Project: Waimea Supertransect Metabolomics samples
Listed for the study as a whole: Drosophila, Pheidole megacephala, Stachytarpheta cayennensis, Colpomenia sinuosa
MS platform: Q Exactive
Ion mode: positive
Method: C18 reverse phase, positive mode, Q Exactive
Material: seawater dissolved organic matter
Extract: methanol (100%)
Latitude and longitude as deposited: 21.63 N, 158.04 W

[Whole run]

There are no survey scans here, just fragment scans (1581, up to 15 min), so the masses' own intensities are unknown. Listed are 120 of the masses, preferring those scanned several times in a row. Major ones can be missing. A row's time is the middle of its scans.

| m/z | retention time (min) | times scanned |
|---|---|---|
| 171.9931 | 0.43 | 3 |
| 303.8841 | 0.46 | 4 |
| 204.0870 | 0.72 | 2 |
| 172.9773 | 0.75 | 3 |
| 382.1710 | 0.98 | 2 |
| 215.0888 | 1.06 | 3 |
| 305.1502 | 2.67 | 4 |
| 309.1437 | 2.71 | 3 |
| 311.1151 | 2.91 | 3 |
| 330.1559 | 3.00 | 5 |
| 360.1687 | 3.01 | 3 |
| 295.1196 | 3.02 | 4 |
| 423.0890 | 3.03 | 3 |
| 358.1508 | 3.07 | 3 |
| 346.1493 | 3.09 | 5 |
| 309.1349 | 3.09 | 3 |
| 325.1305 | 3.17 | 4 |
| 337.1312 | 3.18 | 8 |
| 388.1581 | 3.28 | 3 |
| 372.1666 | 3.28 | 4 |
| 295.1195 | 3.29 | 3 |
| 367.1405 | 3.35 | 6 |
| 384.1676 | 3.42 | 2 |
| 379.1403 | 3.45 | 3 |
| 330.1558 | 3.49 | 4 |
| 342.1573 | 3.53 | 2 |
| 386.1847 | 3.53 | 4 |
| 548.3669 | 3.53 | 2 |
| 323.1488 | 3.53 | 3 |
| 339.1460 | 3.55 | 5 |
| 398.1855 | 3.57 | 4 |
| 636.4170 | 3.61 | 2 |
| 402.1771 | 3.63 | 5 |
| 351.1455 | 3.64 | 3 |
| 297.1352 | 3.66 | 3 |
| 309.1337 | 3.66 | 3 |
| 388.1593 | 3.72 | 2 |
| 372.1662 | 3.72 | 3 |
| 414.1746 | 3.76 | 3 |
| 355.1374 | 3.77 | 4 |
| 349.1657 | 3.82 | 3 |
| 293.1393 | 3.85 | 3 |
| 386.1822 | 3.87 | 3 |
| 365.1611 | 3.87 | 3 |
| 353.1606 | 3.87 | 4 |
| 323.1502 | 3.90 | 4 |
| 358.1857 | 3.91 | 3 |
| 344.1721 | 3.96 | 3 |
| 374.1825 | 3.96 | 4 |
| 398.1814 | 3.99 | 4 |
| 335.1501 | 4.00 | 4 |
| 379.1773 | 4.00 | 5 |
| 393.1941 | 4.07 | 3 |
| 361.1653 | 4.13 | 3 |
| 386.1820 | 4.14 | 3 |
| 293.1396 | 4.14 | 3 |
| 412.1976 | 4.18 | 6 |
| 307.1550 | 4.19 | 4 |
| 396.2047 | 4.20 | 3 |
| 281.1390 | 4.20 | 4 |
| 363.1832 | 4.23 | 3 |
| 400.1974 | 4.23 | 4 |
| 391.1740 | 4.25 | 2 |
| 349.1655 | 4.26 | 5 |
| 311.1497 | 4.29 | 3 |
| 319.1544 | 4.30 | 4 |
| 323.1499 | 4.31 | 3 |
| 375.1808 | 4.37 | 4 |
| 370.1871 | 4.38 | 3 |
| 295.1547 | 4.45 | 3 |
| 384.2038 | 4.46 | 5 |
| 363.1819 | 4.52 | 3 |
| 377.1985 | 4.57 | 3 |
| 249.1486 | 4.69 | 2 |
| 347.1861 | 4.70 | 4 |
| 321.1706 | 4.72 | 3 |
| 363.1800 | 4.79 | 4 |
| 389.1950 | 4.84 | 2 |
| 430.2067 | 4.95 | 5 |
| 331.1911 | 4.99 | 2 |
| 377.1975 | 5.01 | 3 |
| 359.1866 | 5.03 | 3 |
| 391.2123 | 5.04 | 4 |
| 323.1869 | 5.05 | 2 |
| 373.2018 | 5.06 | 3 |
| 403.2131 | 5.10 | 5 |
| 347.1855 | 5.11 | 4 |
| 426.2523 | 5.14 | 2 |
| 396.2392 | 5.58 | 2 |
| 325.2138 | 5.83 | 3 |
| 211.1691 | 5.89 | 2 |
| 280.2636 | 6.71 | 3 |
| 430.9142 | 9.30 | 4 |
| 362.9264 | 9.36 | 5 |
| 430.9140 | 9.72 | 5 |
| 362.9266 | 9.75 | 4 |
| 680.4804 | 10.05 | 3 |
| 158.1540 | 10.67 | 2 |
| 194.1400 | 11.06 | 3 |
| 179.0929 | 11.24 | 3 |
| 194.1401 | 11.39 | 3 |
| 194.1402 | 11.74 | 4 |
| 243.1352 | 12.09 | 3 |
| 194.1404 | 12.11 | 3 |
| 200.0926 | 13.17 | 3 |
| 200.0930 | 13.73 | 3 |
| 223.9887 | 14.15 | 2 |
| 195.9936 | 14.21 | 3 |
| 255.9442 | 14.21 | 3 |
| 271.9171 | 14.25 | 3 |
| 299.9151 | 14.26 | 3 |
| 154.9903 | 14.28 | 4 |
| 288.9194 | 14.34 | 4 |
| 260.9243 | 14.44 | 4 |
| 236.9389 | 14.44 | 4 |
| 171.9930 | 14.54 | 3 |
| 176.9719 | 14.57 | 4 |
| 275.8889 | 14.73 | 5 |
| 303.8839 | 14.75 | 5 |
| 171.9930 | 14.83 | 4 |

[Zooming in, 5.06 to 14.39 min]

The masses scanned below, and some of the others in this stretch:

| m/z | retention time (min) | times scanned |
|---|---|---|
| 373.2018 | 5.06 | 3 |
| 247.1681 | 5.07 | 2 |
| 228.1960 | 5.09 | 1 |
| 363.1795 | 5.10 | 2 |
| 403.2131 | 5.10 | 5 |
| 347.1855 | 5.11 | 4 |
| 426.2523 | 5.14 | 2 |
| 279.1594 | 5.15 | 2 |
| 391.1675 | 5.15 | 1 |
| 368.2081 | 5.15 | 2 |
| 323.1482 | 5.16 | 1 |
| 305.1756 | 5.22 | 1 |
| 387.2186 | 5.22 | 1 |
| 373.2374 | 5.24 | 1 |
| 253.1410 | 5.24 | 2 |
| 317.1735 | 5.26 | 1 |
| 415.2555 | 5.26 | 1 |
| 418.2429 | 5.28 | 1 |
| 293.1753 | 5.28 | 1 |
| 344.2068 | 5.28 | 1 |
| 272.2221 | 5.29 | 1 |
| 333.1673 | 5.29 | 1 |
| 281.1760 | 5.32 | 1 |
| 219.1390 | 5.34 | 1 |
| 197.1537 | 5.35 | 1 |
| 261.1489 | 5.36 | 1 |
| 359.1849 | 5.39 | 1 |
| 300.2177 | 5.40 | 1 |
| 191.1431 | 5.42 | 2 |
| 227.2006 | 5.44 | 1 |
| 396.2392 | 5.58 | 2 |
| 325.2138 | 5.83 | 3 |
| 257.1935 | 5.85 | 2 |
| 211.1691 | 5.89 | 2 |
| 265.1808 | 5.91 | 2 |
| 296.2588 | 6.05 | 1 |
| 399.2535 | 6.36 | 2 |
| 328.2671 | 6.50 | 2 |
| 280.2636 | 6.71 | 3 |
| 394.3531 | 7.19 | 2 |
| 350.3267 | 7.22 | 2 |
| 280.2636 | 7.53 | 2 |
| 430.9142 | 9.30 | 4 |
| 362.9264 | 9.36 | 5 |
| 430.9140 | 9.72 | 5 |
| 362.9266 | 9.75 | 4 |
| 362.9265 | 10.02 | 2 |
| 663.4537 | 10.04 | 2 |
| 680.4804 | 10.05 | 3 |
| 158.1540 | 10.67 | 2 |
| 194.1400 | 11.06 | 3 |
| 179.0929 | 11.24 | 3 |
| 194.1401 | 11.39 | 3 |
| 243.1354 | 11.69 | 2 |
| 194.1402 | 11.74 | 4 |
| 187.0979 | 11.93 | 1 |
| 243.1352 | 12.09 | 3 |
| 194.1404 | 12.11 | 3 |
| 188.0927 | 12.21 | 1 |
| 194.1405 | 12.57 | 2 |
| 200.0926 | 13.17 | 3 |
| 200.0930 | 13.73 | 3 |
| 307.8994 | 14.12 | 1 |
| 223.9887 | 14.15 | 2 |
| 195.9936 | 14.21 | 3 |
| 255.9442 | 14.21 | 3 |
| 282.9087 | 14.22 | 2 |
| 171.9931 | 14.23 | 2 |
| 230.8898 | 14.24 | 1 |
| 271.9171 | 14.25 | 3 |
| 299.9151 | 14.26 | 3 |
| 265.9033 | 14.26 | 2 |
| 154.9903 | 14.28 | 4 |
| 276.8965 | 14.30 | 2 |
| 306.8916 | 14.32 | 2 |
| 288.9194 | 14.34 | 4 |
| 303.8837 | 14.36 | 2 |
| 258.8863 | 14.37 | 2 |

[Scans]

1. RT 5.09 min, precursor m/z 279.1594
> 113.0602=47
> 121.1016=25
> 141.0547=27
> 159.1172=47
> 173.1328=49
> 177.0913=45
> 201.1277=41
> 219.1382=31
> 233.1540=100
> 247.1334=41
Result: Ion C16H23O4+, likely [M+H]+ of C16H22O4; structure open.
Fragment ions:
m/z 113.0602 C6H9O2+ (loss of C10H14O2)
m/z 121.1016 C9H13+ (loss of C7H10O4)
m/z 141.0547 C7H9O3+ (loss of C9H14O)
m/z 159.1172 C12H15+ (loss of C4H8O4)
m/z 173.1328 C13H17+ (loss of C3H6O4)
m/z 177.0913 C11H13O2+ (loss of C5H10O2)
m/z 201.1277 C14H17O+ (loss of C2H6O3)
m/z 219.1382 C14H19O2+ (loss of C2H4O2)
m/z 233.1540 C15H21O2+ (loss of CH2O2)
m/z 247.1334 C15H19O3+ (loss of CH4O)

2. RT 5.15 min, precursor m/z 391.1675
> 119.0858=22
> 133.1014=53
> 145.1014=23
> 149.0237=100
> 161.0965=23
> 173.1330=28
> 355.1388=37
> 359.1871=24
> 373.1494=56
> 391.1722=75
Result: Small ions: 173.1330 C13H17+, 145.1014 C11H13+, 133.1014 C10H13+, 119.0858 C9H11+.

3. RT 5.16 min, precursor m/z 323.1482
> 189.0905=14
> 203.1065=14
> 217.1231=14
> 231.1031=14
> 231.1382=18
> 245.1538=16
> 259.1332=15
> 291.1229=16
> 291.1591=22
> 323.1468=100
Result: Ion formula probably C15H24NaO6+. A better scan would help confirm this.
Fragment ions:
m/z 217.1231 C14H17O2+
m/z 231.1031 C14H15O3+
m/z 231.1382 C15H19O2+
m/z 291.1229 C14H20NaO5+ (loss of CH4O)
m/z 323.1468 C15H24NaO6+ precursor

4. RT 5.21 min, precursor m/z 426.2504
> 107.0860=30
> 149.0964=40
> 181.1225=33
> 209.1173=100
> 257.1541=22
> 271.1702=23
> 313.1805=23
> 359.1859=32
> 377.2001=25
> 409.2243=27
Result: Ion C22H36NO7+, likely [M+NH4]+ of C22H32O7; structure open. A better scan would help confirm this.
Fragment ions:
m/z 107.0860 C8H11+
m/z 149.0964 C10H13O+
m/z 181.1225 C11H17O2+
m/z 209.1173 C12H17O3+
m/z 313.1805 C20H25O3+
m/z 359.1859 C21H27O5+
m/z 409.2243 C22H33O7+ (loss of NH3)

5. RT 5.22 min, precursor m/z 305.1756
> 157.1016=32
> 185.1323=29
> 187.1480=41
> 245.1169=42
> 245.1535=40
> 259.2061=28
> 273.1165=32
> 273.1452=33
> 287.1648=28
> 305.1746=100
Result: Composition C18H25O4+; not identified further.
Fragment ions:
m/z 157.1016 C12H13+ (loss of C6H12O4)
m/z 187.1480 C14H19+ (loss of C4H6O4)
m/z 287.1648 C18H23O3+ (loss of H2O)
m/z 305.1746 C18H25O4+ precursor

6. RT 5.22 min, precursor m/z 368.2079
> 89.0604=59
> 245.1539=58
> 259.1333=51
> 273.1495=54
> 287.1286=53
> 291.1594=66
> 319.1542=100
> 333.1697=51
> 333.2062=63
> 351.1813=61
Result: Ion formula probably C19H30NO6+.
Fragment ions:
m/z 89.0604 C4H9O2+
m/z 245.1539 C16H21O2+ (loss of C3H9NO4)
m/z 259.1333 C16H19O3+
m/z 273.1495 C17H21O3+
m/z 287.1286 C17H19O4+
m/z 291.1594 C17H23O4+ (loss of C2H7NO2)
m/z 319.1542 C18H23O5+
m/z 333.1697 C19H25O5+ (loss of H2O + NH3)
m/z 351.1813 C19H27O6+ (loss of NH3)

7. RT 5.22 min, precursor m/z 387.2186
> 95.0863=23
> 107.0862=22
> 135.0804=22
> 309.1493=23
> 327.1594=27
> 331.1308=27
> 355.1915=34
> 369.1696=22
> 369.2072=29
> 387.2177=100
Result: Ion formula probably C23H31O5+. A better scan would help confirm this.
Fragment ions:
m/z 95.0863 C7H11+
m/z 107.0862 C8H11+
m/z 135.0804 C9H11O+
m/z 309.1493 C20H21O3+
m/z 327.1594 C20H23O4+ (loss of C3H8O)
m/z 355.1915 C22H27O4+ (loss of CH4O)
m/z 369.2072 C23H29O4+ (loss of H2O)
m/z 387.2177 C23H31O5+ precursor

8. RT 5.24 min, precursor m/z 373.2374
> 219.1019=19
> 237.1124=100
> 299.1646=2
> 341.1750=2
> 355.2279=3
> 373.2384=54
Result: Composition C23H33O4+; not identified further.
Fragment ions:
m/z 219.1019 C13H15O3+ (loss of C10H18O)
m/z 237.1124 C13H17O4+ (loss of C10H16)
m/z 373.2384 C23H33O4+ precursor

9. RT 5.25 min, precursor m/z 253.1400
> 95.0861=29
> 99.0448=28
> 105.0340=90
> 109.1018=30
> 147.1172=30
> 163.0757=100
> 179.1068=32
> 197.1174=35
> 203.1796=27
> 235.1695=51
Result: Ion formula probably C12H22NaO4+. The call may need more than this one scan.
Fragment ions:
m/z 95.0861 C7H11+ (loss of C5H11NaO4)
m/z 99.0448 C5H7O2+ (loss of C7H15NaO2)
m/z 105.0340 C7H5O+
m/z 109.1018 C8H13+ (loss of C4H9NaO4)
m/z 147.1172 C11H15+
m/z 179.1068 C11H15O2+
m/z 197.1174 C11H17O3+

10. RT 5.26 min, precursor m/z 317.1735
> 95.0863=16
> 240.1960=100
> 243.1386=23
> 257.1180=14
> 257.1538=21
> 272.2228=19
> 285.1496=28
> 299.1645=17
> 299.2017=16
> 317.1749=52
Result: Ion formula probably C19H25O4+. A better scan would help confirm this.
Fragment ions:
m/z 95.0863 C7H11+
m/z 243.1386 C16H19O2+ (loss of C3H6O2)
m/z 257.1180 C16H17O3+ (loss of C3H8O)
m/z 257.1538 C17H21O2+ (loss of C2H4O2)
m/z 285.1496 C18H21O3+ (loss of CH4O)
m/z 299.1645 C19H23O3+ (loss of H2O)
m/z 317.1749 C19H25O4+ precursor

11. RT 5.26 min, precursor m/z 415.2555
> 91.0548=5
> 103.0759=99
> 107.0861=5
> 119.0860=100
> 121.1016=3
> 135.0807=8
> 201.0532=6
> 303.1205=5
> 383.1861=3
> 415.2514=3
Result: Small ions: 119.0860 C9H11+, 107.0861 C8H11+, 103.0759 C5H11O2+. Ranked ion formulas (unconfirmed): C18H39O10+, score 0.18.

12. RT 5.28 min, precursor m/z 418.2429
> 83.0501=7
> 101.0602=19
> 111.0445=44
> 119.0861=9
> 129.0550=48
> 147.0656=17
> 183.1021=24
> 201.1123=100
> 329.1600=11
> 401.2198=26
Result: Composition C20H36NO8+; not identified further.
Fragment ions:
m/z 83.0501 C5H7O+
m/z 101.0602 C5H9O2+
m/z 111.0445 C6H7O2+
m/z 119.0861 C9H11+
m/z 129.0550 C6H9O3+
m/z 147.0656 C6H11O4+
m/z 183.1021 C10H15O3+
m/z 201.1123 C10H17O4+
m/z 329.1600 C16H25O7+ (loss of C4H11NO)
m/z 401.2198 C20H33O8+ (loss of NH3)

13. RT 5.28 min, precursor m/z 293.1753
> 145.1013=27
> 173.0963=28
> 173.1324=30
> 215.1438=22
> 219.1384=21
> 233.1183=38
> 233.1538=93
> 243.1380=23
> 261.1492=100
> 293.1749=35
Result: Composition C17H25O4+; not identified further.
Fragment ions:
m/z 145.1013 C11H13+ (loss of C6H12O4)
m/z 173.0963 C12H13O+ (loss of C5H12O3)
m/z 173.1324 C13H17+ (loss of C4H8O4)
m/z 215.1438 C15H19O+ (loss of C2H6O3)
m/z 219.1384 C14H19O2+ (loss of C3H6O2)
m/z 233.1183 C14H17O3+ (loss of C3H8O)
m/z 233.1538 C15H21O2+ (loss of C2H4O2)
m/z 243.1380 C16H19O2+
m/z 261.1492 C16H21O3+ (loss of CH4O)
m/z 293.1749 C17H25O4+ precursor

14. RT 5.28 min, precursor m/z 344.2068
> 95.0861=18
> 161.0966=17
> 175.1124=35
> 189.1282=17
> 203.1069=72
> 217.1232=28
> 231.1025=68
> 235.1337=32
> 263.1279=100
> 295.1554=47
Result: Ion C17H30NO6+, likely [M+NH4]+ of C17H26O6; structure open.
Fragment ions:
m/z 95.0861 C7H11+
m/z 161.0966 C11H13O+
m/z 175.1124 C12H15O+
m/z 189.1282 C13H17O+
m/z 217.1232 C14H17O2+
m/z 231.1025 C14H15O3+
m/z 235.1337 C14H19O3+
m/z 263.1279 C15H19O4+
m/z 295.1554 C16H23O5+

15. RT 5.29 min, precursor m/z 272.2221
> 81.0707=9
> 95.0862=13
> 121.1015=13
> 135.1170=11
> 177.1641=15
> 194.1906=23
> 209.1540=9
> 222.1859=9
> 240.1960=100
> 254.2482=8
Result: Composition C15H30NO3+; not identified further.
Fragment ions:
m/z 81.0707 C6H9+ (loss of C9H21NO3)
m/z 95.0862 C7H11+ (loss of C8H19NO3)
m/z 121.1015 C9H13+
m/z 135.1170 C10H15+
m/z 177.1641 C13H21+
m/z 194.1906 C13H24N+ (loss of C2H6O3)
m/z 209.1540 C13H21O2+
m/z 222.1859 C14H24NO+
m/z 240.1960 C14H26NO2+ (loss of CH4O)

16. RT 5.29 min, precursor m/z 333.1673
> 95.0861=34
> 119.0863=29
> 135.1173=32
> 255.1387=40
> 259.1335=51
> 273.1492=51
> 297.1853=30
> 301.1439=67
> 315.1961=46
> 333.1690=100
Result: Ion formula probably C17H26NaO5+.
Fragment ions:
m/z 95.0861 C7H11+
m/z 119.0863 C9H11+
m/z 135.1173 C10H15+ (loss of C7H11NaO5)
m/z 255.1387 C17H19O2+
m/z 259.1335 C16H19O3+
m/z 273.1492 C17H21O3+
m/z 301.1439 C16H22NaO4+ (loss of CH4O)
m/z 333.1690 C17H26NaO5+ precursor

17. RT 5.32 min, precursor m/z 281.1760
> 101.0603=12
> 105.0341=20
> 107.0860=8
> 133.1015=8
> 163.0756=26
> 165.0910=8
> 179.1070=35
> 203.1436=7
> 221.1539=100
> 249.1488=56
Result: Composition C16H25O4+; not identified further.
Fragment ions:
m/z 101.0603 C5H9O2+ (loss of C11H16O2)
m/z 105.0341 C7H5O+ (loss of C9H20O3)
m/z 107.0860 C8H11+ (loss of C8H14O4)
m/z 133.1015 C10H13+ (loss of C6H12O4)
m/z 163.0756 C10H11O2+ (loss of C6H14O2)
m/z 165.0910 C10H13O2+ (loss of C6H12O2)
m/z 179.1070 C11H15O2+ (loss of C5H10O2)
m/z 203.1436 C14H19O+ (loss of C2H6O3)
m/z 221.1539 C14H21O2+ (loss of C2H4O2)
m/z 249.1488 C15H21O3+ (loss of CH4O)

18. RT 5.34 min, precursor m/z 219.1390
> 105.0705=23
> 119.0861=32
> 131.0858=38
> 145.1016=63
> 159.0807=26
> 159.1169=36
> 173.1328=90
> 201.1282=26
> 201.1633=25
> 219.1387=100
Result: Composition C14H19O2+; not identified further.
Fragment ions:
m/z 105.0705 C8H9+ (loss of C6H10O2)
m/z 119.0861 C9H11+ (loss of C5H8O2)
m/z 131.0858 C10H11+ (loss of C4H8O2)
m/z 145.1016 C11H13+ (loss of C3H6O2)
m/z 159.0807 C11H11O+ (loss of C3H8O)
m/z 159.1169 C12H15+ (loss of C2H4O2)
m/z 173.1328 C13H17+ (loss of CH2O2)
m/z 201.1282 C14H17O+ (loss of H2O)
m/z 219.1387 C14H19O2+ precursor

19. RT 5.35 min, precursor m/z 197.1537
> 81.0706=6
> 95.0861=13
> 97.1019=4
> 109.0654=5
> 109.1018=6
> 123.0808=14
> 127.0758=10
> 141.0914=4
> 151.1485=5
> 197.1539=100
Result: Composition C12H21O2+; not identified further.
Fragment ions:
m/z 81.0706 C6H9+ (loss of C6H12O2)
m/z 95.0861 C7H11+ (loss of C5H10O2)
m/z 97.1019 C7H13+ (loss of C5H8O2)
m/z 109.0654 C7H9O+ (loss of C5H12O)
m/z 109.1018 C8H13+ (loss of C4H8O2)
m/z 123.0808 C8H11O+ (loss of C4H10O)
m/z 127.0758 C7H11O2+ (loss of C5H10)
m/z 141.0914 C8H13O2+ (loss of C4H8)
m/z 151.1485 C11H19+ (loss of CH2O2)
m/z 197.1539 C12H21O2+ precursor

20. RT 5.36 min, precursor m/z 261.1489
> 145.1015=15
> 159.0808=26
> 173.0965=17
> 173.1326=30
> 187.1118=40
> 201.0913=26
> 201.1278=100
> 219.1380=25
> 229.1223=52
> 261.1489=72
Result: Composition C16H21O3+; not identified further.
Fragment ions:
m/z 145.1015 C11H13+ (loss of C5H8O3)
m/z 159.0808 C11H11O+ (loss of C5H10O2)
m/z 173.0965 C12H13O+ (loss of C4H8O2)
m/z 173.1326 C13H17+ (loss of C3H4O3)
m/z 187.1118 C13H15O+ (loss of C3H6O2)
m/z 201.0913 C13H13O2+ (loss of C3H8O)
m/z 201.1278 C14H17O+ (loss of C2H4O2)
m/z 219.1380 C14H19O2+ (loss of C2H2O)
m/z 229.1223 C15H17O2+ (loss of CH4O)
m/z 261.1489 C16H21O3+ precursor

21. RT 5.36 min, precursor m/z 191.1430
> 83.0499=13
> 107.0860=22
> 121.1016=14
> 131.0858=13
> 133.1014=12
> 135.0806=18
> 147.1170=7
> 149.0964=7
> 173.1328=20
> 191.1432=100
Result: Composition C13H19O+; not identified further.
Fragment ions:
m/z 83.0499 C5H7O+ (loss of C8H12)
m/z 107.0860 C8H11+ (loss of C5H8O)
m/z 121.1016 C9H13+ (loss of C4H6O)
m/z 131.0858 C10H11+ (loss of C3H8O)
m/z 133.1014 C10H13+ (loss of C3H6O)
m/z 135.0806 C9H11O+ (loss of C4H8)
m/z 147.1170 C11H15+ (loss of C2H4O)
m/z 149.0964 C10H13O+ (loss of C3H6)
m/z 173.1328 C13H17+ (loss of H2O)
m/z 191.1432 C13H19O+ precursor

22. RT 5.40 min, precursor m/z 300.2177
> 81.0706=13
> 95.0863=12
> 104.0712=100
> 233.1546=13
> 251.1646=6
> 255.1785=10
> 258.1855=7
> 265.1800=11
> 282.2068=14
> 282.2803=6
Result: Composition C16H30NO4+; not identified further.
Fragment ions:
m/z 81.0706 C6H9+
m/z 95.0863 C7H11+
m/z 104.0712 C4H10NO2+ (loss of C12H20O2)
m/z 233.1546 C15H21O2+
m/z 251.1646 C15H23O3+
m/z 265.1800 C16H25O3+ (loss of H2O + NH3)
m/z 282.2068 C16H28NO3+ (loss of H2O)

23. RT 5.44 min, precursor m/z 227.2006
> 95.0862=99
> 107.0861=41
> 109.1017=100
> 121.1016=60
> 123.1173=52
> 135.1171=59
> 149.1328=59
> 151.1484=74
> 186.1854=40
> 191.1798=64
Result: Ion C14H27O2+, likely [M+H]+ of C14H26O2; structure open.
Fragment ions:
m/z 95.0862 C7H11+ (loss of C7H16O2)
m/z 107.0861 C8H11+
m/z 109.1017 C8H13+ (loss of C6H14O2)
m/z 121.1016 C9H13+
m/z 123.1173 C9H15+ (loss of C5H12O2)
m/z 149.1328 C11H17+
m/z 151.1484 C11H19+ (loss of C3H8O2)
m/z 191.1798 C14H23+ (loss of 2 H2O)

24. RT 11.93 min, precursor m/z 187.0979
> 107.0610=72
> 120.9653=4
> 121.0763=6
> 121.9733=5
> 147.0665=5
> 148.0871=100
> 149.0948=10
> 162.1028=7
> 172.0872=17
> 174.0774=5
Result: Ion formula probably C10H11N4+.
Fragment ions:
m/z 107.0610 C6H7N2+ (loss of C4H4N2)
m/z 121.0763 C7H9N2+ (loss of C3H2N2)
m/z 147.0665 C7H7N4+ (loss of C3H4)
m/z 148.0871 C8H10N3+ (loss of C2HN)

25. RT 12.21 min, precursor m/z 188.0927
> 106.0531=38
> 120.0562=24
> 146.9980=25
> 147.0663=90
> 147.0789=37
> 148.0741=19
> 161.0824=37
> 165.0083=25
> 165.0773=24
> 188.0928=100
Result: Ion formula probably C9H10N5+. The call may need more than this one scan.
Fragment ions:
m/z 106.0531 C6H6N2+•
m/z 120.0562 C6H6N3+ (loss of C3H4N2)
m/z 147.0663 C7H7N4+ (loss of C2H3N)
m/z 147.0789 C8H9N3+•
m/z 148.0741 C7H8N4+•
m/z 161.0824 C8H9N4+ (loss of HCN)
m/z 188.0928 C9H10N5+ precursor

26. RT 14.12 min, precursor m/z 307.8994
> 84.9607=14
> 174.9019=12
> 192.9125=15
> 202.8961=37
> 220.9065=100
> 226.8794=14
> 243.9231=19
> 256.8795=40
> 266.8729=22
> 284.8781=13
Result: Reads as inorganic or metal-containing ion.

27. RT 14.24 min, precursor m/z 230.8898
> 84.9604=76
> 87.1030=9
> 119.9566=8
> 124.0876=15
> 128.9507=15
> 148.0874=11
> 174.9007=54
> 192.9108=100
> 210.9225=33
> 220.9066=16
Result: Reads as inorganic or metal-containing ion.

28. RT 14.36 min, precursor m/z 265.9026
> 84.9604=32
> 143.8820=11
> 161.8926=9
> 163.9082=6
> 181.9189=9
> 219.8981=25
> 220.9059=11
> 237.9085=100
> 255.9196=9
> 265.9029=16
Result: Reads as inorganic or metal-containing ion.

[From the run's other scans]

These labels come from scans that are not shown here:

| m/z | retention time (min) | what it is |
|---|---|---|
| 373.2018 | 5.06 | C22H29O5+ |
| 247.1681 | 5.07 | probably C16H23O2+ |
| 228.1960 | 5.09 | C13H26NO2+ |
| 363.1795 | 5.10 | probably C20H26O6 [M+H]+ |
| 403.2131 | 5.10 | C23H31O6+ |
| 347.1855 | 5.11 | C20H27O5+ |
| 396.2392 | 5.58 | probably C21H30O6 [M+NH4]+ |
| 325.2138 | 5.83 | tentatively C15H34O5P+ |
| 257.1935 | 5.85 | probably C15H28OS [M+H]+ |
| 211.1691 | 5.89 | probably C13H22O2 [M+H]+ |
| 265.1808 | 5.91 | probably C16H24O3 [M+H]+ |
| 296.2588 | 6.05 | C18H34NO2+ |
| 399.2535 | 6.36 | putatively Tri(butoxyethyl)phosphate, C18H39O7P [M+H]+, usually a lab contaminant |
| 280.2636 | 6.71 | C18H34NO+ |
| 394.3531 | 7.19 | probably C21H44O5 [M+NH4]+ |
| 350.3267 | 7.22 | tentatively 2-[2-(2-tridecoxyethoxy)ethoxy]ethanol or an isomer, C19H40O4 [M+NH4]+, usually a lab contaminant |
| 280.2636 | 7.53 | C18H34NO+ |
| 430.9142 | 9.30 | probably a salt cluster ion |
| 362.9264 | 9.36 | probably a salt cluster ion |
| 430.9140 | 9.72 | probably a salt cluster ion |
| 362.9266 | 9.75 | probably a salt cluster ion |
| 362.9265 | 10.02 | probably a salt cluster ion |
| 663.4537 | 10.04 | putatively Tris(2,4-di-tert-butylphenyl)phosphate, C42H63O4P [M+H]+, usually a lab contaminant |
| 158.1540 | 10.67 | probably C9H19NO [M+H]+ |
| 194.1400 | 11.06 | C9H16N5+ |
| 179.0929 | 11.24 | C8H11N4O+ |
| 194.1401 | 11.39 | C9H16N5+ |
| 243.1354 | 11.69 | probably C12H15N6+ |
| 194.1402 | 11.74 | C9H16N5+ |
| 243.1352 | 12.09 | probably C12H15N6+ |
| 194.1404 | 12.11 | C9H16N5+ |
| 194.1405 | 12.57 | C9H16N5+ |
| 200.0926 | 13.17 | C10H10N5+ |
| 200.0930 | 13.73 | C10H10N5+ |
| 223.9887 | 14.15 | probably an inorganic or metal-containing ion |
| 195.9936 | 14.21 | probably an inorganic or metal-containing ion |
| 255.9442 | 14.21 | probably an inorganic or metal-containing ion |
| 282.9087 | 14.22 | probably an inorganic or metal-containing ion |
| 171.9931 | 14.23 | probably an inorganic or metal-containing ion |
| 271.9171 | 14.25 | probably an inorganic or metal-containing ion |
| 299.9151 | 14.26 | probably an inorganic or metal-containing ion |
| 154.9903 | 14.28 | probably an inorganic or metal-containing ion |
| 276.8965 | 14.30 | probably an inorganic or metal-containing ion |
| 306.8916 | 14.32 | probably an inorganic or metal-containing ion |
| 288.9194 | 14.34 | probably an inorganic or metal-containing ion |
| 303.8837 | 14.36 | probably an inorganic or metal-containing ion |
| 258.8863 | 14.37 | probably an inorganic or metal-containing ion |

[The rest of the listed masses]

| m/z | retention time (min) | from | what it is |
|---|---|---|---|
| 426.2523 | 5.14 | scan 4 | probably C22H32O7 [M+NH4]+ |
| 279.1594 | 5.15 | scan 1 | probably C16H22O4 [M+H]+ |
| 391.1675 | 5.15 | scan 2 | unassigned |
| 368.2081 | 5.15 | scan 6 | tentatively C19H30NO6+ |
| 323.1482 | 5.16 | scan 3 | tentatively C15H24NaO6+ |
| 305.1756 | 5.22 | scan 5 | C18H25O4+ |
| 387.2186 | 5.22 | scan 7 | tentatively C23H31O5+ |
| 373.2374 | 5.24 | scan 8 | C23H33O4+ |
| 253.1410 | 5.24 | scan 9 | tentatively C12H22NaO4+ |
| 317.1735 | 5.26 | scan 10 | tentatively C19H25O4+ |
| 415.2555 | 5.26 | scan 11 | unassigned |
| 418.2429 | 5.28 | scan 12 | C20H36NO8+ |
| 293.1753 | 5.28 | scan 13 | C17H25O4+ |
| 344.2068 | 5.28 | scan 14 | probably C17H26O6 [M+NH4]+ |
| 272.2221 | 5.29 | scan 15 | C15H30NO3+ |
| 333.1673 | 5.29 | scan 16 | tentatively C17H26NaO5+ |
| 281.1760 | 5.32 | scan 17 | C16H25O4+ |
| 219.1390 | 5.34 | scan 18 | C14H19O2+ |
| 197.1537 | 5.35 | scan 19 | C12H21O2+ |
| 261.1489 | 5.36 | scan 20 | C16H21O3+ |
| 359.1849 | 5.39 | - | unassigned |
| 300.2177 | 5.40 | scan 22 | C16H30NO4+ |
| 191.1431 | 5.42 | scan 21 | C13H19O+ |
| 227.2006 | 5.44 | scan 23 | probably C14H26O2 [M+H]+ |
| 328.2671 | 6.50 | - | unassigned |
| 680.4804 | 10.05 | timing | probably [M+NH4]+ of the molecule that gives 663.4537 (putatively Tris(2,4-di-tert-butylphenyl)phosphate), usually a lab contaminant |
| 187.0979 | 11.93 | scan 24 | tentatively C10H11N4+ |
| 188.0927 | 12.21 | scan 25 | tentatively C9H10N5+ |
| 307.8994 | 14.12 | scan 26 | probably an inorganic or metal-containing ion |
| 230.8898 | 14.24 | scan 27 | probably an inorganic or metal-containing ion |
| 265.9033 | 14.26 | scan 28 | probably an inorganic or metal-containing ion |

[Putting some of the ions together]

- At 10.04 min, 2 masses probably come from one molecule, putatively Tris(2,4-di-tert-butylphenyl)phosphate (C42H63O4P), usually a lab contaminant: 663.4537 [M+H]+ and 680.4804 [M+NH4]+.